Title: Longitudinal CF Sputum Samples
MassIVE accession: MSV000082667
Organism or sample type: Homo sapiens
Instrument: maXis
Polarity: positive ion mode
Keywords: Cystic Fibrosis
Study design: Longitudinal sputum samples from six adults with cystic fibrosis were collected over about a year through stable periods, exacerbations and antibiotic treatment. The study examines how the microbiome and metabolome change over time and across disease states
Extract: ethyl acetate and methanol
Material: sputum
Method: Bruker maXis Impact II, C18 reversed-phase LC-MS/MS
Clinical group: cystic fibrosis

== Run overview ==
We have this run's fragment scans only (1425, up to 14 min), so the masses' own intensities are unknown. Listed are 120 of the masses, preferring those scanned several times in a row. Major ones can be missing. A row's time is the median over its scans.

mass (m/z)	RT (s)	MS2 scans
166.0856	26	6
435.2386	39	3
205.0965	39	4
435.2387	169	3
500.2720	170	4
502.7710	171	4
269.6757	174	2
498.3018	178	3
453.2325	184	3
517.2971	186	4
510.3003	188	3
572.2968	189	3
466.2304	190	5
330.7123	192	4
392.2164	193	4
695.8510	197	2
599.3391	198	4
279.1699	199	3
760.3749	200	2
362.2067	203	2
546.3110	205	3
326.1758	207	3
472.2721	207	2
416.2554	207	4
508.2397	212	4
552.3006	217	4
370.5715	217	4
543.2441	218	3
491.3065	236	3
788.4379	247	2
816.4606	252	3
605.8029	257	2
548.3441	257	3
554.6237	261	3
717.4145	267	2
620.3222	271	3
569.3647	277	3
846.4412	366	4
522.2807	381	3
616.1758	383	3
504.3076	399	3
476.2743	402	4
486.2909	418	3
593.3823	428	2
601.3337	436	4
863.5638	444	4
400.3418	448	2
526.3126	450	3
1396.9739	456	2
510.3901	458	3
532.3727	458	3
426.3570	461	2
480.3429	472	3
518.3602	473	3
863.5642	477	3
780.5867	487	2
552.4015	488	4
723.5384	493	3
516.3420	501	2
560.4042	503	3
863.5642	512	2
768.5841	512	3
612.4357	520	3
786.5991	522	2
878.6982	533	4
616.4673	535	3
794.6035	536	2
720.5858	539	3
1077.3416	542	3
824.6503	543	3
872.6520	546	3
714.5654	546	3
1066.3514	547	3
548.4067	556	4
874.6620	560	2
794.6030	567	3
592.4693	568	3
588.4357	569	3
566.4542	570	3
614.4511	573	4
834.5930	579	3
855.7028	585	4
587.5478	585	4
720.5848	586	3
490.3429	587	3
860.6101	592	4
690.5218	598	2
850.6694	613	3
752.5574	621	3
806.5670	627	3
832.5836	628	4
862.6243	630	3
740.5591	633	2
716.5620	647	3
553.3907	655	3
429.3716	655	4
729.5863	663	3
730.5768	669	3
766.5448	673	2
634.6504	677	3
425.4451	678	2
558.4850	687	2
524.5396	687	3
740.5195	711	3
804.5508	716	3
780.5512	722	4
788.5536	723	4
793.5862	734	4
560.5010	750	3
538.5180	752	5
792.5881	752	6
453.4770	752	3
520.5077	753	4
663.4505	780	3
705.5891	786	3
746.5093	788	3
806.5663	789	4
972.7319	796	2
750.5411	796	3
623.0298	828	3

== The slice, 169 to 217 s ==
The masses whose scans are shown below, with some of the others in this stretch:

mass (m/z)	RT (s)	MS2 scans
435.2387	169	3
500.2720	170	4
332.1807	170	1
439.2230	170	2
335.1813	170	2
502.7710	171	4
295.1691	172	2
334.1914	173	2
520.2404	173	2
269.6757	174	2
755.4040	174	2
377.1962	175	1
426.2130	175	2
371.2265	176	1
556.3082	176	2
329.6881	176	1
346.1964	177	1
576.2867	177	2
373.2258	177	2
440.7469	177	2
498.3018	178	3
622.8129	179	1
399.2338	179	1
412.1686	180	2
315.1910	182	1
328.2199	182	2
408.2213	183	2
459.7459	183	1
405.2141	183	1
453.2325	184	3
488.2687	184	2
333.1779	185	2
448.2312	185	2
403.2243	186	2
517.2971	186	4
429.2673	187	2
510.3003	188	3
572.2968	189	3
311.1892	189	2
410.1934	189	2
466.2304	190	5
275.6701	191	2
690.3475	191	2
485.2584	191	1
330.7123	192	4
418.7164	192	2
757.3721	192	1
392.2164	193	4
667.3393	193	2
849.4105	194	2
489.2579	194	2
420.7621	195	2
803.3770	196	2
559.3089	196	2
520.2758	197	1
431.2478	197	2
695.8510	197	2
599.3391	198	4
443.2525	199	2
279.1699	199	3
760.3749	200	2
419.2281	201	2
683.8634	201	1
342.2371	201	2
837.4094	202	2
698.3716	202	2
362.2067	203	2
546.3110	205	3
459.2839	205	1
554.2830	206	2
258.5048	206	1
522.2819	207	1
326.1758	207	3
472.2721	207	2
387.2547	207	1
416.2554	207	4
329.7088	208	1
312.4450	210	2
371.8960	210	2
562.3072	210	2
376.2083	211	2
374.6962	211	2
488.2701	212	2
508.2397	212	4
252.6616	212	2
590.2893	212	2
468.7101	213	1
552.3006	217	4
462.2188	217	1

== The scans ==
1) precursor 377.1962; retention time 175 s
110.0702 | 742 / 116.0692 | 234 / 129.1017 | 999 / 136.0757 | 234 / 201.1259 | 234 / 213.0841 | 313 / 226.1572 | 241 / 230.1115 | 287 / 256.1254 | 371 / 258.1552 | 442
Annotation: Small ions: 136.0757 C8H10NO+, 129.1017 C6H13N2O+, 116.0692 C5H10NO2+, 110.0702 C5H8N3+.

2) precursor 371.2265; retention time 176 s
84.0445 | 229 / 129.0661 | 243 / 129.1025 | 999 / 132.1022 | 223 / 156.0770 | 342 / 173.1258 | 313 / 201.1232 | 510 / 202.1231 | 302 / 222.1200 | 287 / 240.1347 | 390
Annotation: Tentative composition C17H31N4O5+. This scan alone may not settle the call.

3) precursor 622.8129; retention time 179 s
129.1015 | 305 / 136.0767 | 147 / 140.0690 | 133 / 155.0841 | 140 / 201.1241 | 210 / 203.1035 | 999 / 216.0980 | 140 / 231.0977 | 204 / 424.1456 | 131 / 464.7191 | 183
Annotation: Small ions: 155.0841 C12H11+.

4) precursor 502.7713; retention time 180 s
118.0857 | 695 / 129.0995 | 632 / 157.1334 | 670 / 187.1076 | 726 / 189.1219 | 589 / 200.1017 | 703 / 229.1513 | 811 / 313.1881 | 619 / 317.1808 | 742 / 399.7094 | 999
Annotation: Small ions: 157.1334 C8H17N2O+, 118.0857 C5H12NO2+.

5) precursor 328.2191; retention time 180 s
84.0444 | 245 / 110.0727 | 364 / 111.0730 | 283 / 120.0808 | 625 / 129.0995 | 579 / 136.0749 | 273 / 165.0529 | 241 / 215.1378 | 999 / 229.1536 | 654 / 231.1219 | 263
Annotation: Small ions: 120.0808 C8H10N+, 84.0444 C4H6NO+.

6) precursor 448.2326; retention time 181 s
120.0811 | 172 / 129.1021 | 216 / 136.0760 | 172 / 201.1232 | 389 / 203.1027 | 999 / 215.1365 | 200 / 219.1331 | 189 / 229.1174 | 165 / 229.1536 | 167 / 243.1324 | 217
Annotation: Small ions: 129.1021 C6H13N2O+.

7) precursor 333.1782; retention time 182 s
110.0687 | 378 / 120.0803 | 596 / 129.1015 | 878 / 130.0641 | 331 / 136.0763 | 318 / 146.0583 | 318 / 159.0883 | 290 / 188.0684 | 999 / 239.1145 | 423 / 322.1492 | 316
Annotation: Tentative composition C16H26N2NaO4+. This scan alone may not settle the call.
Peak formulas, by exact mass:
  159.0883: C8H12N2Na+
  146.0583: C9H8NO+
  130.0641: C9H8N+
  129.1015: C6H13N2O+
  120.0803: C8H10N+

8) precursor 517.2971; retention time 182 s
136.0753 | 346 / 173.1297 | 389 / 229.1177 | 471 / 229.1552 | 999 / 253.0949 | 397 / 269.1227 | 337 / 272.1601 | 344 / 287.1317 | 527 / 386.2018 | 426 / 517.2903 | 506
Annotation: Small ions: 136.0753 C8H10NO+.

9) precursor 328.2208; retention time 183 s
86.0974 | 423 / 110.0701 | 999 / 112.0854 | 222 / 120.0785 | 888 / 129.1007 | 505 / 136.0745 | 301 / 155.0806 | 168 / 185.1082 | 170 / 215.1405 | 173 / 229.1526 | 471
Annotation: Tentative composition C16H30N3O4+. This scan alone may not settle the call.
Peak formulas, by exact mass:
  229.1526: C11H21N2O3+ (loss of C5H9NO)
  155.0806: C7H11N2O2+
  136.0745: C8H10NO+
  129.1007: C6H13N2O+
  112.0854: C5H10N3+
  110.0701: C5H8N3+

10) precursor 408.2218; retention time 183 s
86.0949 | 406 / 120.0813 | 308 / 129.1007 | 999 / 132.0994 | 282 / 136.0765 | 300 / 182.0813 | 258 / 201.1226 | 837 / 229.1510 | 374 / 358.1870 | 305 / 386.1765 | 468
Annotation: Small ions: 86.0949 C5H12N+.

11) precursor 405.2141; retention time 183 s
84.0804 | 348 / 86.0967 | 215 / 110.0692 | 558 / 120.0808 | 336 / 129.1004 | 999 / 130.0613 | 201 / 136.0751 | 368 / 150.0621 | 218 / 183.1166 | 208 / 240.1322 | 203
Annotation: Small ions: 136.0751 C8H10NO+, 120.0808 C8H10N+, 86.0967 C5H12N+, 84.0804 C5H10N+.

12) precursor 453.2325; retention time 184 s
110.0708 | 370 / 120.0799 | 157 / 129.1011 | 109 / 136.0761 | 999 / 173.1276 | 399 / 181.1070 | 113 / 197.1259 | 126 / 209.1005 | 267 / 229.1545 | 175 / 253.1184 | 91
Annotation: The ion is C21H33N4O7+. Likely class: Polypeptides.
Peak formulas, by exact mass:
  229.1545: C11H21N2O3+
  209.1005: C8H17O6+
  197.1259: C10H17N2O2+
  181.1070: C8H13N4O+
  173.1276: C8H17N2O2+
  129.1011: C6H13N2O+
  120.0799: C8H10N+
  110.0708: C5H8N3+

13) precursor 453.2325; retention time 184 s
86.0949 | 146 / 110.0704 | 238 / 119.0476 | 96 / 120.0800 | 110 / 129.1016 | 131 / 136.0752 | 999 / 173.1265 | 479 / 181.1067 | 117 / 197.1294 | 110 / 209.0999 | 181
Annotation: [M+H]+ of C21H32N4O7; a weak lead is CC(C)CC(NC(=O)C(N)CO)C(=O)NC(Cc1ccc(O)cc1)C(=O)NC(C)C(=O)O or something close to it. Likely class: Polypeptides.
Possible structures for C21H32N4O7 [M+H]+ (probability):
  CC(C)CC(NC(=O)C(N)CO)C(=O)NC(Cc1ccc(O)cc1)C(=O)NC(C)C(=O)O: 0.16
  CCC(C)C(NC(=O)C(N)CO)C(=O)NC(Cc1ccc(O)cc1)C(=O)NC(C)C(=O)O (in silico): 0.04
  other: 0.80
Peak formulas, by exact mass:
  209.0999: C8H17O6+
  173.1265: C8H17N2O2+
  136.0752: C8H10NO+
  129.1016: C6H13N2O+
  120.0800: C8H10N+
  119.0476: C8H7O+
  110.0704: C5H8N3+
  86.0949: C5H12N+

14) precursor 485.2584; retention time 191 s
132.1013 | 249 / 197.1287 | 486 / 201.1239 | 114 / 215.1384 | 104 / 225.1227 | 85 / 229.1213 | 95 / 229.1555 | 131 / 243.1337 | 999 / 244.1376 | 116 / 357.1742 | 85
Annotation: Tentative composition C22H37N4O8+. This scan alone may not settle the call.
Peak formulas, by exact mass:
  357.1742: C15H25N4O6+
  243.1337: C11H19N2O4+
  229.1555: C14H19N3+•
  229.1213: C15H17O2+
  225.1227: C11H17N2O3+
  215.1384: C10H19N2O3+
  201.1239: C12H15N3+•
  132.1013: C6H14NO2+

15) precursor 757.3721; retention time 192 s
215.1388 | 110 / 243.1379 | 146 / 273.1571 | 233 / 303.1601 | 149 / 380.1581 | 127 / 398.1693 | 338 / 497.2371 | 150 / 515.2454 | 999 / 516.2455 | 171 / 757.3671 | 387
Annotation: No annotation.

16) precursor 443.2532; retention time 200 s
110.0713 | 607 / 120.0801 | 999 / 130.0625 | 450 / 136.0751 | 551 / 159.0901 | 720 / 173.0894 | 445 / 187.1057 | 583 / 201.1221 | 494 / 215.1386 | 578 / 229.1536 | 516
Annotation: Small ions: 159.0901 C10H11N2+, 136.0751 C8H10NO+, 120.0801 C8H10N+.

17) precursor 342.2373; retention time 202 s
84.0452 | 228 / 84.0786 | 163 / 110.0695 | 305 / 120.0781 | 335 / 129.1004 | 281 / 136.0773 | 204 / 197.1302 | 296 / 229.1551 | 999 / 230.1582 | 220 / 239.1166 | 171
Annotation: Tentative composition C17H32N3O4+. This scan alone may not settle the call.

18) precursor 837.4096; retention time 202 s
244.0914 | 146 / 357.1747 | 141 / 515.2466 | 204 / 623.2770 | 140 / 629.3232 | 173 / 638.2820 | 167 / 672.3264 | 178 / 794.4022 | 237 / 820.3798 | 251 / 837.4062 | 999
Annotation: Precursor loses NH3 to 820.3798, HNCO to 794.4022.

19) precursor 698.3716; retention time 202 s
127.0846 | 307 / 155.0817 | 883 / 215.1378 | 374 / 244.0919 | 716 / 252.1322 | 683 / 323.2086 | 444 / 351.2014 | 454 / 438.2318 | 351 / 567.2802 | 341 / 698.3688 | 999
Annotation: Tentative composition C31H52N7O11+. This scan alone may not settle the call.
Peak formulas, by exact mass:
  698.3688: C31H52N7O11+ (precursor)
  567.2802: C30H39N4O7+
  351.2014: C17H27N4O4+
  323.2086: C21H27N2O+
  252.1322: C12H18N3O3+
  215.1378: C10H19N2O3+

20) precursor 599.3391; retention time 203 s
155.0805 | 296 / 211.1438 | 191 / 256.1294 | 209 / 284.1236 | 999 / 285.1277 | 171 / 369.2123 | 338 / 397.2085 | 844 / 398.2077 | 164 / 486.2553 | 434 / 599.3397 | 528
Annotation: Likely formula C27H46N6O9 ([M+H]+, ion C27H47N6O9+).
Peak formulas, by exact mass:
  599.3397: C27H47N6O9+ (precursor)
  397.2085: C20H31NO7+•
  211.1438: C11H19N2O2+
  155.0805: C7H11N2O2+

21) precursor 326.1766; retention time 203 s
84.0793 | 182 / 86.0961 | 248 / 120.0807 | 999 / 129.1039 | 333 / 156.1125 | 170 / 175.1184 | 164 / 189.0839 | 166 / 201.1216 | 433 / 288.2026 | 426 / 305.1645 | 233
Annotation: Small ions: 120.0807 C8H10N+, 86.0961 C5H12N+, 84.0793 C5H10N+.

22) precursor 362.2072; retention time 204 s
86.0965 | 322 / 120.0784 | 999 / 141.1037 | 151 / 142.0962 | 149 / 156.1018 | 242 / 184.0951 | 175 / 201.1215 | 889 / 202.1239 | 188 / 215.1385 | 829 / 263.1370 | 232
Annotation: Likely formula C19H27N3O4 ([M+H]+, ion C19H28N3O4+).
Possible structures for C19H27N3O4 [M+H]+ (probability):
  Phe-Pro-Val, CC(C)C(NC(=O)C1CCCN1C(=O)C(N)Cc1ccccc1)C(=O)O: 0.20
  other: 0.80
Peak formulas, by exact mass:
  263.1370: C14H19N2O3+ (loss of C5H9NO)
  215.1385: C10H19N2O3+
  201.1215: C9H17N2O3+
  184.0951: C9H14NO3+
  156.1018: C8H14NO2+
  142.0962: C6H12N3O+
  86.0965: C5H12N+

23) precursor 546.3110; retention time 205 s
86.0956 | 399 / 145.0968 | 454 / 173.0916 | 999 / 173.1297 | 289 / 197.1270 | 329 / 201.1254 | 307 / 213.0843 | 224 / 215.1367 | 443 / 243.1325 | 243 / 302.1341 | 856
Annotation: Small ions: 86.0956 C5H12N+.

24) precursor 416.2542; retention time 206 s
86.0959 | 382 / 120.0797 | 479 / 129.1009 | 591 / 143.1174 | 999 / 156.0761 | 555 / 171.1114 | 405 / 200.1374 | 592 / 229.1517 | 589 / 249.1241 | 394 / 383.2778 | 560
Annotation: Small ions: 143.1174 C7H15N2O+, 120.0797 C8H10N+, 86.0959 C5H12N+.

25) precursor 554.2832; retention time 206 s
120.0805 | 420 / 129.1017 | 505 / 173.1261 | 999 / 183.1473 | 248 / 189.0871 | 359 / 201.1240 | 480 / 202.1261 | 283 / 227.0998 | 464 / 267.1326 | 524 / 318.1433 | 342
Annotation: Likely formula C25H39N5O9 ([M+H]+, ion C25H40N5O9+).
Peak formulas, by exact mass:
  318.1433: C16H20N3O4+
  267.1326: C13H19N2O4+
  201.1240: C12H15N3+•
  183.1473: C10H19N2O+
  129.1017: C6H13N2O+
  120.0805: C8H10N+

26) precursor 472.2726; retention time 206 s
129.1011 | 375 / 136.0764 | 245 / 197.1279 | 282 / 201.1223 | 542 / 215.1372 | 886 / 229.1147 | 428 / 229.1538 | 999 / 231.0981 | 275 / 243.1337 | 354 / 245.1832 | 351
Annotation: Unknown.

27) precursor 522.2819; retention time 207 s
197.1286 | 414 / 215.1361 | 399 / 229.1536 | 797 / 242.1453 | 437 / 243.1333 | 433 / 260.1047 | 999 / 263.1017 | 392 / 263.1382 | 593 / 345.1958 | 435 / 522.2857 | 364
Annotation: Tentative composition C29H41NNaO6+. The call may need more than this one scan.
Peak formulas, by exact mass:
  263.1382: C17H20NaO+
  263.1017: C16H16NaO2+
  260.1047: C18H14NO+
  243.1333: C14H20NaO2+
  229.1536: C14H22NaO+

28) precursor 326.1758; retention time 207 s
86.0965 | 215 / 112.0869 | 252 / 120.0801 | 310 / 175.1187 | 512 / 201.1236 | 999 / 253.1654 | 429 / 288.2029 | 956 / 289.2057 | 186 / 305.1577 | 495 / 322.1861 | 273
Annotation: Small ions: 120.0801 C8H10N+, 86.0965 C5H12N+.

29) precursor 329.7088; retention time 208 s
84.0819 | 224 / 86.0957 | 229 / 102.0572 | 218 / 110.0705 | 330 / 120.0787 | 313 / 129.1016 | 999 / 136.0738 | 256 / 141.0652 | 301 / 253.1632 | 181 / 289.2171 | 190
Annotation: Small ions: 129.1016 C6H13N2O+, 86.0957 C5H12N+.

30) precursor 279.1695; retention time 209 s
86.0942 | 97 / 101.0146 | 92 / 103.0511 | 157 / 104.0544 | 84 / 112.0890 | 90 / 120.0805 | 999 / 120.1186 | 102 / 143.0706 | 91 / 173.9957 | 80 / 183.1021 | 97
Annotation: Likely formula C15H22N2O3 ([M+H]+, ion C15H23N2O3+). Likely class: Carboxylic acids and derivatives.
Peak formulas, by exact mass:
  120.0805: C8H10N+

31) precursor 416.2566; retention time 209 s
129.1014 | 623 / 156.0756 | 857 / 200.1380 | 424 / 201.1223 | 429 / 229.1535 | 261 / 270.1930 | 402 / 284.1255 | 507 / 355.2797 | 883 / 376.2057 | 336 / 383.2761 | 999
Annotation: Unknown.

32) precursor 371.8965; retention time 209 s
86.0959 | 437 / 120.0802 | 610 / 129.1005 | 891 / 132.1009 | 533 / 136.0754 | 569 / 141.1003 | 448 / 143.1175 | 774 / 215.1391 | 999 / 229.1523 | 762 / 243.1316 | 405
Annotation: Small ions: 143.1175 C7H15N2O+, 136.0754 C8H10NO+, 120.0802 C8H10N+, 86.0959 C5H12N+.

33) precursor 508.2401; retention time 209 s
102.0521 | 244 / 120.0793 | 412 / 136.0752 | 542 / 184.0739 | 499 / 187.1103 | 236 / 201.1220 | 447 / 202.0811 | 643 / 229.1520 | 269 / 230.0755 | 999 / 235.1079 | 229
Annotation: Small ions: 136.0752 C8H10NO+, 120.0793 C8H10N+.

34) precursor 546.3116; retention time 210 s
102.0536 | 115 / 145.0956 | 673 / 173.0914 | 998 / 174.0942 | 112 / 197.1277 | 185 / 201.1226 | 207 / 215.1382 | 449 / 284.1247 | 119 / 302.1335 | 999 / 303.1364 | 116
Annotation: Tentative composition C24H44N5O9+.
Peak formulas, by exact mass:
  302.1335: C12H20N3O6+
  215.1382: C10H19N2O3+
  201.1226: C9H17N2O3+
  197.1277: C10H17N2O2+
  173.0914: C7H13N2O3+
  145.0956: C6H13N2O2+
  102.0536: C4H8NO2+

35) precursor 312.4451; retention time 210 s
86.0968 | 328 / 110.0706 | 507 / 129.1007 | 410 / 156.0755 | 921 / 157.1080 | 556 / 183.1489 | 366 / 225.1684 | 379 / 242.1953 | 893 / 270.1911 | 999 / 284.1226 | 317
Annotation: Small ions: 86.0968 C5H12N+.

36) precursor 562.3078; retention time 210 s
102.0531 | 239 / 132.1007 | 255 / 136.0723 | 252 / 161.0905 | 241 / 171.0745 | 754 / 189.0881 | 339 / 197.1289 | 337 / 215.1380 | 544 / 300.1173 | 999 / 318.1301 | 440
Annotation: Tentative composition C24H44N5O10+.
Peak formulas, by exact mass:
  318.1301: C14H22O8+•
  300.1173: C12H18N3O6+
  215.1380: C10H19N2O3+
  189.0881: C10H11N3O+•
  171.0745: C7H11N2O3+
  161.0905: C6H13N2O3+
  132.1007: C6H14NO2+

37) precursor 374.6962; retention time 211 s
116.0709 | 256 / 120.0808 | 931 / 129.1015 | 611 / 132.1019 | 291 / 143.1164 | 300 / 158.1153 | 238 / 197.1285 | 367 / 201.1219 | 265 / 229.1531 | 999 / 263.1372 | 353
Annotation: Small ions: 132.1019 C6H14NO2+, 120.0808 C8H10N+.

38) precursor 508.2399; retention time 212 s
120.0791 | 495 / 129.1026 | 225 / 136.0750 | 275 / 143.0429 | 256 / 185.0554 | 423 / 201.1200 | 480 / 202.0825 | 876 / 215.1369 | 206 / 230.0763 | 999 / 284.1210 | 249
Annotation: Likely formula C23H33N5O8 ([M+H]+, ion C23H34N5O8+). Likely class: Polypeptides.
Possible structures for C23H33N5O8 [M+H]+ (probability):
  CC(C)CC(NC(=O)C(CC(=O)O)NC(=O)C(N)CC(N)=O)C(=O)NC(Cc1ccccc1)C(=O)O (in silico): 0.07
  CCC(C)C(NC(=O)C(CC(=O)O)NC(=O)C(N)CC(N)=O)C(=O)NC(Cc1ccccc1)C(=O)O (in silico): 0.03
  other: 0.90
Peak formulas, by exact mass:
  284.1210: C12H18N3O5+
  230.0763: C8H12N3O5+
  215.1369: C10H19N2O3+
  185.0554: C7H9N2O4+
  136.0750: C8H10NO+
  120.0791: C8H10N+

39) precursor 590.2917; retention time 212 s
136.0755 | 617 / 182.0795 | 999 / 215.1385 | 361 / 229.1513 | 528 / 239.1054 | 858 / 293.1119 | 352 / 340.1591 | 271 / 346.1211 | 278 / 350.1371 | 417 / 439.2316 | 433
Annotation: Small ions: 136.0755 C8H10NO+.

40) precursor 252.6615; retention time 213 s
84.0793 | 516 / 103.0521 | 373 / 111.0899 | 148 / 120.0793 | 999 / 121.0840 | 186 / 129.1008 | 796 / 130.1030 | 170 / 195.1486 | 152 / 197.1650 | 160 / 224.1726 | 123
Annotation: No confident match or formula.

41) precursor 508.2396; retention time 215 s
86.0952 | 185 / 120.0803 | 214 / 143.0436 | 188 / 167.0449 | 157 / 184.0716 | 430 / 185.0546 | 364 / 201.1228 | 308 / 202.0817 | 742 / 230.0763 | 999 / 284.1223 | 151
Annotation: Small ions: 143.0436 C5H7N2O3+, 120.0803 C8H10N+, 86.0952 C5H12N+.

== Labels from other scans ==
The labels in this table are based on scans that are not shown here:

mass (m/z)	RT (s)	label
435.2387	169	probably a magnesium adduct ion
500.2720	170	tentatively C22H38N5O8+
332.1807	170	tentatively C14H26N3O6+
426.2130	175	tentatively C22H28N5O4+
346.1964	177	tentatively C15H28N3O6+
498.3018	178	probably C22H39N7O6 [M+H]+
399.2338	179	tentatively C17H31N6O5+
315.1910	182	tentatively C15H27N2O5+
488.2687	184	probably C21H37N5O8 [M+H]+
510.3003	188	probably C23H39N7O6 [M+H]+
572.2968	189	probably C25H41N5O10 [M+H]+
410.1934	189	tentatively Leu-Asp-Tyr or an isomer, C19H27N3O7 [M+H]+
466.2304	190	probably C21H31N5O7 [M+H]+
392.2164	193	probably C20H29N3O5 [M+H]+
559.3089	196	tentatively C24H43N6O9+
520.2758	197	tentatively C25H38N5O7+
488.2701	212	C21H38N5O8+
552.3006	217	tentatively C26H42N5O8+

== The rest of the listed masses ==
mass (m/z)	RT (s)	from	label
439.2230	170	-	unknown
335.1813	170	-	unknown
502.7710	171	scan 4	unknown
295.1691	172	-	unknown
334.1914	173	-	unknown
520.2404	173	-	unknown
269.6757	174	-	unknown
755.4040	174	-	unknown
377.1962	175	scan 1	unknown
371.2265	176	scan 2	tentatively C17H31N4O5+
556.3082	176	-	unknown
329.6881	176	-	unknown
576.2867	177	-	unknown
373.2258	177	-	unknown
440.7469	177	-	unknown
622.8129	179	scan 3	unknown
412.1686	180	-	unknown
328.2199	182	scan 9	tentatively C16H30N3O4+
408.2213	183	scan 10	unknown
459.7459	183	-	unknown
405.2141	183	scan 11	unknown
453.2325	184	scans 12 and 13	tentatively CC(C)CC(NC(=O)C(N)CO)C(=O)NC(Cc1ccc(O)cc1)C(=O)NC(C)C(=O)O or an isomer, C21H32N4O7 [M+H]+
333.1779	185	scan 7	tentatively C16H26N2NaO4+
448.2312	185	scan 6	unknown
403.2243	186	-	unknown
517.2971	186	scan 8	unknown
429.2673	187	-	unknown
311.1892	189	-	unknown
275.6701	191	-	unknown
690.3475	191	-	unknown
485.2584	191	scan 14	tentatively C22H37N4O8+
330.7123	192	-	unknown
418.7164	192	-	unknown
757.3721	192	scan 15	unknown
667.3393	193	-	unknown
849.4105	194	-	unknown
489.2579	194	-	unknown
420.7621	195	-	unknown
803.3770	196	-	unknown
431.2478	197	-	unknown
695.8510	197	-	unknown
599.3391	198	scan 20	probably C27H46N6O9 [M+H]+
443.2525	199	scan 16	unknown
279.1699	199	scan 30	probably C15H22N2O3 [M+H]+
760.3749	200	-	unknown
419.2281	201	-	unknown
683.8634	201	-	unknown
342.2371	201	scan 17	tentatively C17H32N3O4+
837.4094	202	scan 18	unknown
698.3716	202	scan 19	tentatively C31H52N7O11+
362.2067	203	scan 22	probably C19H27N3O4 [M+H]+
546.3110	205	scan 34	tentatively C24H44N5O9+
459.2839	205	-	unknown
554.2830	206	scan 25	probably C25H39N5O9 [M+H]+
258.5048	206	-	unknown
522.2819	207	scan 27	tentatively C29H41NNaO6+
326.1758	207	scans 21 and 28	unknown
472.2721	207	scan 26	unknown
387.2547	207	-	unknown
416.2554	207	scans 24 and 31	unknown
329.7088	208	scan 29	unknown
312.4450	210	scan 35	unknown
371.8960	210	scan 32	unknown
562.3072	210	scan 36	tentatively C24H44N5O10+
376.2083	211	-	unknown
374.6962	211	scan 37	unknown
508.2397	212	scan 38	probably C23H33N5O8 [M+H]+
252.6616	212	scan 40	unknown
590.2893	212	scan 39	unknown
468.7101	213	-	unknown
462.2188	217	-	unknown